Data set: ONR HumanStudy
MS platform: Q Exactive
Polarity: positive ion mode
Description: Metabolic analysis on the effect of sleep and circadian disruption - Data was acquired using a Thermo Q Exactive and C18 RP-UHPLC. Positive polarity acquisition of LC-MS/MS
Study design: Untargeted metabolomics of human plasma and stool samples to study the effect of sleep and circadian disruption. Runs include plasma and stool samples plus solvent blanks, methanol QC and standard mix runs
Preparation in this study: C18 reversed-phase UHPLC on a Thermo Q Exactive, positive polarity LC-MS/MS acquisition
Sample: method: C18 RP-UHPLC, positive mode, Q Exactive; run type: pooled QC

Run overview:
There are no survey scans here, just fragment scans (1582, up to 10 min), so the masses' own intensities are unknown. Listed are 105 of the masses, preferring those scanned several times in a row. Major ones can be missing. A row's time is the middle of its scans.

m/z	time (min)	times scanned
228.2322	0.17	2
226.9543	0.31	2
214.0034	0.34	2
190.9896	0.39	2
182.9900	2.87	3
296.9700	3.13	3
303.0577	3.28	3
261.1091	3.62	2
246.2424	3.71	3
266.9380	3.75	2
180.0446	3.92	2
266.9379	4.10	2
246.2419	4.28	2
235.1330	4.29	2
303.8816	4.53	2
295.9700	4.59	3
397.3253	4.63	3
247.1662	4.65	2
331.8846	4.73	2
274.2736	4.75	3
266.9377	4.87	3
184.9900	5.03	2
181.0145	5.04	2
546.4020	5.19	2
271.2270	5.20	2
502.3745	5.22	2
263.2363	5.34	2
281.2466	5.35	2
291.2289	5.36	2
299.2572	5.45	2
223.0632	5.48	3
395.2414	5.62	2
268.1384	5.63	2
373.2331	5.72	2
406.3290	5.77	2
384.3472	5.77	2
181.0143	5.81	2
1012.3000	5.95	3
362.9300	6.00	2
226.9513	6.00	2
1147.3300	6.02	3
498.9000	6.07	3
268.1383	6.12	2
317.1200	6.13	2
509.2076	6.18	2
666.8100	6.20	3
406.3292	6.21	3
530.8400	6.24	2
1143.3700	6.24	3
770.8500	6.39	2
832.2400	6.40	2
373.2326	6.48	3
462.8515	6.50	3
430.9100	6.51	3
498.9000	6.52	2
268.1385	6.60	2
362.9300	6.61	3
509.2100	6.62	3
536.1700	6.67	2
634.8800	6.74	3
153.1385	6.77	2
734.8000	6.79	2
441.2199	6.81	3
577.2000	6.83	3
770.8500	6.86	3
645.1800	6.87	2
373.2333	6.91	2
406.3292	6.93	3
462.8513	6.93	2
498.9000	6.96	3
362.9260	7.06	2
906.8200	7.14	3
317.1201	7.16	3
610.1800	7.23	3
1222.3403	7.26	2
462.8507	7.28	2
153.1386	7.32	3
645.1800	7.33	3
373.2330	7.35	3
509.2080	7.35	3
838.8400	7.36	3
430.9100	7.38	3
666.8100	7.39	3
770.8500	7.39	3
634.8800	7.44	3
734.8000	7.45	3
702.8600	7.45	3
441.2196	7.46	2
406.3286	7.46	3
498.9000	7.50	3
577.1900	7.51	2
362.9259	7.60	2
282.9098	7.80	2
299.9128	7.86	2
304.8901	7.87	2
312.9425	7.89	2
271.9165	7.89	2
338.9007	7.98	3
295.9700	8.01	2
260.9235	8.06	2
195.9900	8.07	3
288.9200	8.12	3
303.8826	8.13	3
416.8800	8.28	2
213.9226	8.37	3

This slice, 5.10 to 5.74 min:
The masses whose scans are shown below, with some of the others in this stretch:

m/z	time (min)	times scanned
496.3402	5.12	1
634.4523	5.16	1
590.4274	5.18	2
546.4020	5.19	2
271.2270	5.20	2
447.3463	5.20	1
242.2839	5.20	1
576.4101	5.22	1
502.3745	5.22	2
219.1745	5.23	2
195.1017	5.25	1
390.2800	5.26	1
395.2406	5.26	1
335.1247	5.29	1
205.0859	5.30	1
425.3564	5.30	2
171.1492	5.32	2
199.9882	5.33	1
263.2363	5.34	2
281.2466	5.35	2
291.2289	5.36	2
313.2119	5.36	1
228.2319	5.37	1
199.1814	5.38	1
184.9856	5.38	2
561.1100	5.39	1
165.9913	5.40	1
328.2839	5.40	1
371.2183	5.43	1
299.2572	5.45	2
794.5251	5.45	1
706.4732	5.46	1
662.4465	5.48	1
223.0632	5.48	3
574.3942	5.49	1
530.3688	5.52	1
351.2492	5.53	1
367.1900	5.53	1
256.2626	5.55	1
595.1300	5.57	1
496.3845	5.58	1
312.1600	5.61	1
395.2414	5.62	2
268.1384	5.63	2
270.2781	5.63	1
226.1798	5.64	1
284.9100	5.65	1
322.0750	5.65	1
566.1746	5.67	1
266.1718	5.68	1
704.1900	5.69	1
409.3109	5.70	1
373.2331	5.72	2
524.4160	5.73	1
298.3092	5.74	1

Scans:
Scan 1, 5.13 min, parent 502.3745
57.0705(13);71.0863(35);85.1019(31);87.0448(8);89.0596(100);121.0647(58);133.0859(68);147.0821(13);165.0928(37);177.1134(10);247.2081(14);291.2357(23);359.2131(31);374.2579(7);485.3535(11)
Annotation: C27H52NO7+; most likely C27H48O7 as [M+NH4]+. No structure assigned.
Candidates for C27H48O7 [M+NH4]+, with the chance of each:
  CCCCCCC(C)(C)c1ccc(OCCOCCOCCOCCOCCOCCO)cc1: 21%
  CCCCCCCCCc1ccc(OCCOCCOCCOCCOCCOCCO)cc1: 14%
  other: 65%

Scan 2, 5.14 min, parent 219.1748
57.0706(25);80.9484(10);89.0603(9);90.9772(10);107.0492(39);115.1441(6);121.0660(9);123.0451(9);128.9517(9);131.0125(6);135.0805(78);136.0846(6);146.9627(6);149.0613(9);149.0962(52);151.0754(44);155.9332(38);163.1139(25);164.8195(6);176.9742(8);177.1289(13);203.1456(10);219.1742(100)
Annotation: Tentative composition C15H23O+.

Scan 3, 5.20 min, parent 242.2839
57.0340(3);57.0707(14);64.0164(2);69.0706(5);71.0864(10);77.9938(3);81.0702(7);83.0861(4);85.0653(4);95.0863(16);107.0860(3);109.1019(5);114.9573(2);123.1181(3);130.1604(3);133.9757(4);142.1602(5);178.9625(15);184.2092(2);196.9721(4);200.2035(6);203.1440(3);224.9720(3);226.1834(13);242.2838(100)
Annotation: The ion is C16H36N+.

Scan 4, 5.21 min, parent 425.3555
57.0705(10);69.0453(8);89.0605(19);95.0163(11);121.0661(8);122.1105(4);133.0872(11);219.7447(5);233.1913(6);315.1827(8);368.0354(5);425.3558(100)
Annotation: Not annotated.

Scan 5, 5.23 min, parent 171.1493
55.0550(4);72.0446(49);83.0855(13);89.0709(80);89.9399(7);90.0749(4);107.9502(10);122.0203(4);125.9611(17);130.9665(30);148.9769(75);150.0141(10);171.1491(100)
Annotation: [M+H]+ of C9H18N2O; best candidate, uncertain: 3-Cyclohexyl-1,1-dimethylurea, CN(C)C(=O)NC1CCCCC1.

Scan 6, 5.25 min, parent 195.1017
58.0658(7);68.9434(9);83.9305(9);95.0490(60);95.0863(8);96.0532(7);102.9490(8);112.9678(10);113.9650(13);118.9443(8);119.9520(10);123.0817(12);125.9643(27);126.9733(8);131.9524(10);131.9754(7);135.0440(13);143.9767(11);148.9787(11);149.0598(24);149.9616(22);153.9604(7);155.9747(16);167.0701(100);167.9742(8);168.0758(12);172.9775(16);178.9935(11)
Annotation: Assigned ions: 167.0701 C9H11O3+, 149.0598 C9H9O2+, 135.0440 C8H7O2+, 95.0490 C6H7O+. C11H15O3+; most likely C11H14O3 as [M+H]+. No structure assigned.

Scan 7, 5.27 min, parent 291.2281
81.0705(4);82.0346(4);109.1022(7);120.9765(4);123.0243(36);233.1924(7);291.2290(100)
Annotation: Tentative composition C17H32NaO2+. A better scan would help confirm this.

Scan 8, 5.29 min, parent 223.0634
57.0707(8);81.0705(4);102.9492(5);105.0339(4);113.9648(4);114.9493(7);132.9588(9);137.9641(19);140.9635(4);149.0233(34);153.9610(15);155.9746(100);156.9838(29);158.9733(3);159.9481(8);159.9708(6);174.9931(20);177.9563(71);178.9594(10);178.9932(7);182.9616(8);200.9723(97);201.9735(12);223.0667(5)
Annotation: Likely inorganic or metal-containing ion. A better scan would help confirm this.

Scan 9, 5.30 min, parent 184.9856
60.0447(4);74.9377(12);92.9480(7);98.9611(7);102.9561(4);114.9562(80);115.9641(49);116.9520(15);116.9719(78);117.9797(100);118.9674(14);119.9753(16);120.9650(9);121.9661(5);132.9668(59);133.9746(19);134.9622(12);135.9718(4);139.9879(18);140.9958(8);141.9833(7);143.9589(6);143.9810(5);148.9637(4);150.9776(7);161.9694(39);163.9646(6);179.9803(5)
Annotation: Likely inorganic or metal-containing ion.

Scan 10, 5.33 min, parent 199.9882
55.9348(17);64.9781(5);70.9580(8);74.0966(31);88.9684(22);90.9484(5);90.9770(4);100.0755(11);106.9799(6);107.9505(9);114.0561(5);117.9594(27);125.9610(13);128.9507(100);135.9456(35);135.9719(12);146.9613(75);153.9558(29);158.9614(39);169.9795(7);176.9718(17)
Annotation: Likely inorganic or metal-containing ion.

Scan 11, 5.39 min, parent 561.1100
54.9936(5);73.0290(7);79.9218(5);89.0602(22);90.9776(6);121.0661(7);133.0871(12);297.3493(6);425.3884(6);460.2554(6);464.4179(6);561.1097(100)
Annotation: Formula candidates: C31H22NaO9+, score 0.12.

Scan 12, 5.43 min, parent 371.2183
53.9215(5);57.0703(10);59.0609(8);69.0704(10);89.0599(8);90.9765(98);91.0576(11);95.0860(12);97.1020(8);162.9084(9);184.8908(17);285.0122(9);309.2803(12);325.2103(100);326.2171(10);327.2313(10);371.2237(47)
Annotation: Tentative composition C21H32NaO4+. This ion alone may not settle the call.

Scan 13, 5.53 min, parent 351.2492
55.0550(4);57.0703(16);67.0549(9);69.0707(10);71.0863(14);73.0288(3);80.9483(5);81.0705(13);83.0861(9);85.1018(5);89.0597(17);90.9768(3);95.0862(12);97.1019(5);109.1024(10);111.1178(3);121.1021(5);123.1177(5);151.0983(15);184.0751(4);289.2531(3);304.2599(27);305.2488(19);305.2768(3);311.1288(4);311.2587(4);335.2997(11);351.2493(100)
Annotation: No confident match or formula.

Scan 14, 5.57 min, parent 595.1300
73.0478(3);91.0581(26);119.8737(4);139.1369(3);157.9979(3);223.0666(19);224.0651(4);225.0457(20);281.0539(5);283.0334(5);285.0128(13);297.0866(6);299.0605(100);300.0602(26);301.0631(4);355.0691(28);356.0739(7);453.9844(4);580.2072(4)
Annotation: Likely siloxane background ion.

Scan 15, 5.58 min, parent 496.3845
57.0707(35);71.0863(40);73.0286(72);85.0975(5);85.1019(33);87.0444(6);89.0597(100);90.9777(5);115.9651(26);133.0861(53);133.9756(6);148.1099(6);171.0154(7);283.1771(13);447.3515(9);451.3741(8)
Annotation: Peaks explained: 133.0861 C6H13O3+, 89.0597 C4H9O2+, 85.1019 C6H13+, 73.0286 C3H5O2+, 71.0863 C5H11+, 57.0707 C4H9+. C25H54NO8+; most likely C25H50O8 as [M+NH4]+. No structure assigned. Likely class: Carboxylic acids and derivatives.
Candidates for C25H50O8 [M+NH4]+, with the chance of each:
  CCCCCCCCCCCCOCCOCCOCCOCCOCCOCCOC=O (in silico): 18%
  other: 82%

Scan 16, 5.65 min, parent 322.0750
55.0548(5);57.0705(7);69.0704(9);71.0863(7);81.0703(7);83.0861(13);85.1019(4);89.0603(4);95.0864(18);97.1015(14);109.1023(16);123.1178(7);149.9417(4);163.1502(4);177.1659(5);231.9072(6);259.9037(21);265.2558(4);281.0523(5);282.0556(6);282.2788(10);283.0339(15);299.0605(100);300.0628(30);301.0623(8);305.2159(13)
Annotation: No confident match or formula.

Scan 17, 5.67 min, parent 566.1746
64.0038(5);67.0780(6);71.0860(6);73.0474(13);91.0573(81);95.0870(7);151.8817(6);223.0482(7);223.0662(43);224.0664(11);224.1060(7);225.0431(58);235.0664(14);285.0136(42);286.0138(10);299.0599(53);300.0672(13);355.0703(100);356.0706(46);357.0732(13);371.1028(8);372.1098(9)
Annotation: Likely siloxane background ion.

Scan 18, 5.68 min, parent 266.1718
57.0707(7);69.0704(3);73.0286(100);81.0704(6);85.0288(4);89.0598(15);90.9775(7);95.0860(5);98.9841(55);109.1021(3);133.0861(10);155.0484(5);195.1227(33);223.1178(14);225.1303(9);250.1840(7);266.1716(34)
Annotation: Tentative composition C13H25NNaO3+. This ion alone may not settle the call.

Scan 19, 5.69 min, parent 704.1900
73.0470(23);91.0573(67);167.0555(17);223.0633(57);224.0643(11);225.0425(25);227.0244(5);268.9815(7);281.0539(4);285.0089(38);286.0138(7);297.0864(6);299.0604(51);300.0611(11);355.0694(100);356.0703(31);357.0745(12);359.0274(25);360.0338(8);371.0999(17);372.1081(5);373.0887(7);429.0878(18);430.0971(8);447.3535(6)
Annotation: Likely siloxane background ion.

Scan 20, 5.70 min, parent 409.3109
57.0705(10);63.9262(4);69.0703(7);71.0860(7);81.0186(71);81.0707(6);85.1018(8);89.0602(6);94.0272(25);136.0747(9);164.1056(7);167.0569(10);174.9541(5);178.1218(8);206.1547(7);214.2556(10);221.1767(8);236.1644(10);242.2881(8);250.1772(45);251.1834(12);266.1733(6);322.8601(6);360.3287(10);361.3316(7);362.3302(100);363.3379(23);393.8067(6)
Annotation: Unknown.

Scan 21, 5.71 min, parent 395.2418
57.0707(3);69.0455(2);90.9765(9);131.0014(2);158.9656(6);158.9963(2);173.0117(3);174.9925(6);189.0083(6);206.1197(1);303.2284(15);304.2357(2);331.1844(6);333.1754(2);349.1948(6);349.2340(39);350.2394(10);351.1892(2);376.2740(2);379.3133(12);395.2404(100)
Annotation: Peaks explained: 349.2340 C19H34NaO4+, 303.2284 C18H32NaO2+, 57.0707 C4H9+. Tentative composition C20H36NaO6+.

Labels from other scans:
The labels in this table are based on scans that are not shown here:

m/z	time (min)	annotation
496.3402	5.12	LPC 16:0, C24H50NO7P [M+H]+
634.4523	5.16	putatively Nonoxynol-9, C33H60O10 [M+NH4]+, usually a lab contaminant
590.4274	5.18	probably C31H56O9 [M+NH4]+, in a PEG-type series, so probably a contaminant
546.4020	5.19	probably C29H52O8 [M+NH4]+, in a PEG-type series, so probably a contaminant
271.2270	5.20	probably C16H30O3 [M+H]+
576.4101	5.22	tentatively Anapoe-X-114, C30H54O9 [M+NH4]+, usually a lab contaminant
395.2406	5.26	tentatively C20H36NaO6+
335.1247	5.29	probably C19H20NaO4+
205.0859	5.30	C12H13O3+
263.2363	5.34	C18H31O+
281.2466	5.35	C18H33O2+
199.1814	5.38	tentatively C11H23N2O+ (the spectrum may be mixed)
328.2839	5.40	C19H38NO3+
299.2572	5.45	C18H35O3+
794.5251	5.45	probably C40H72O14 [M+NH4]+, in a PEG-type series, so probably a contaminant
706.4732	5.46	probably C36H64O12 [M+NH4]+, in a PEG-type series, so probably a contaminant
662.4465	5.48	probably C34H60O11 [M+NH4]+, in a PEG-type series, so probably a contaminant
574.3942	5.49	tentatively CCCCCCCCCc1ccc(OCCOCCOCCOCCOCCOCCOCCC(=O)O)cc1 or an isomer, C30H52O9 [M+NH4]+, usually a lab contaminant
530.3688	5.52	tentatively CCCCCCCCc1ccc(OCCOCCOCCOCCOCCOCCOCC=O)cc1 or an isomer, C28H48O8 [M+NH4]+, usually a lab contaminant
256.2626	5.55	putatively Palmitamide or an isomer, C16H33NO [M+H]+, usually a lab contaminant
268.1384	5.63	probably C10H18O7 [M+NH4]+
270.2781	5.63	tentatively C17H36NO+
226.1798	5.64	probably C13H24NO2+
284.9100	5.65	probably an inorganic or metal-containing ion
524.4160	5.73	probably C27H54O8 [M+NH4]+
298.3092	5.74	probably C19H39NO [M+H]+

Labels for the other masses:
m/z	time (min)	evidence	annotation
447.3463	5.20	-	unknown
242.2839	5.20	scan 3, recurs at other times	probably C16H36N+ (perhaps background, or a peak's tail)
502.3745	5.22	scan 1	probably C27H48O7 [M+NH4]+, in a PEG-type series, so probably a contaminant
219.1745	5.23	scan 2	tentatively C15H23O+
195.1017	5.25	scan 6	probably C11H14O3 [M+H]+
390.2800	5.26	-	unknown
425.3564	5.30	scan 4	unknown
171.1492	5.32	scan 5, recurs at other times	tentatively 3-Cyclohexyl-1,1-dimethylurea, C9H18N2O [M+H]+ (perhaps background, or a peak's tail)
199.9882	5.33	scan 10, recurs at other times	probably an inorganic or metal-containing ion (perhaps background, or a peak's tail)
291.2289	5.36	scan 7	tentatively C17H32NaO2+
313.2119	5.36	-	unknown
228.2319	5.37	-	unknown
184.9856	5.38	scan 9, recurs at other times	probably an inorganic or metal-containing ion (perhaps background, or a peak's tail)
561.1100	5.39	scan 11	unknown
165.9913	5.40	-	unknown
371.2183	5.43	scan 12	tentatively C21H32NaO4+
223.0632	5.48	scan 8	probably an inorganic or metal-containing ion
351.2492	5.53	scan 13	unknown
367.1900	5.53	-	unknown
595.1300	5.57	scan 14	probably a siloxane background ion
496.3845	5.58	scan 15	probably C25H50O8 [M+NH4]+
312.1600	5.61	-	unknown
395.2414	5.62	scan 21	tentatively C20H36NaO6+
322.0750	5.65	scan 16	unknown
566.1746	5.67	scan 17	probably a siloxane background ion
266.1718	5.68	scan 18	tentatively C13H25NNaO3+
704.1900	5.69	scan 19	probably a siloxane background ion
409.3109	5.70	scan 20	unknown
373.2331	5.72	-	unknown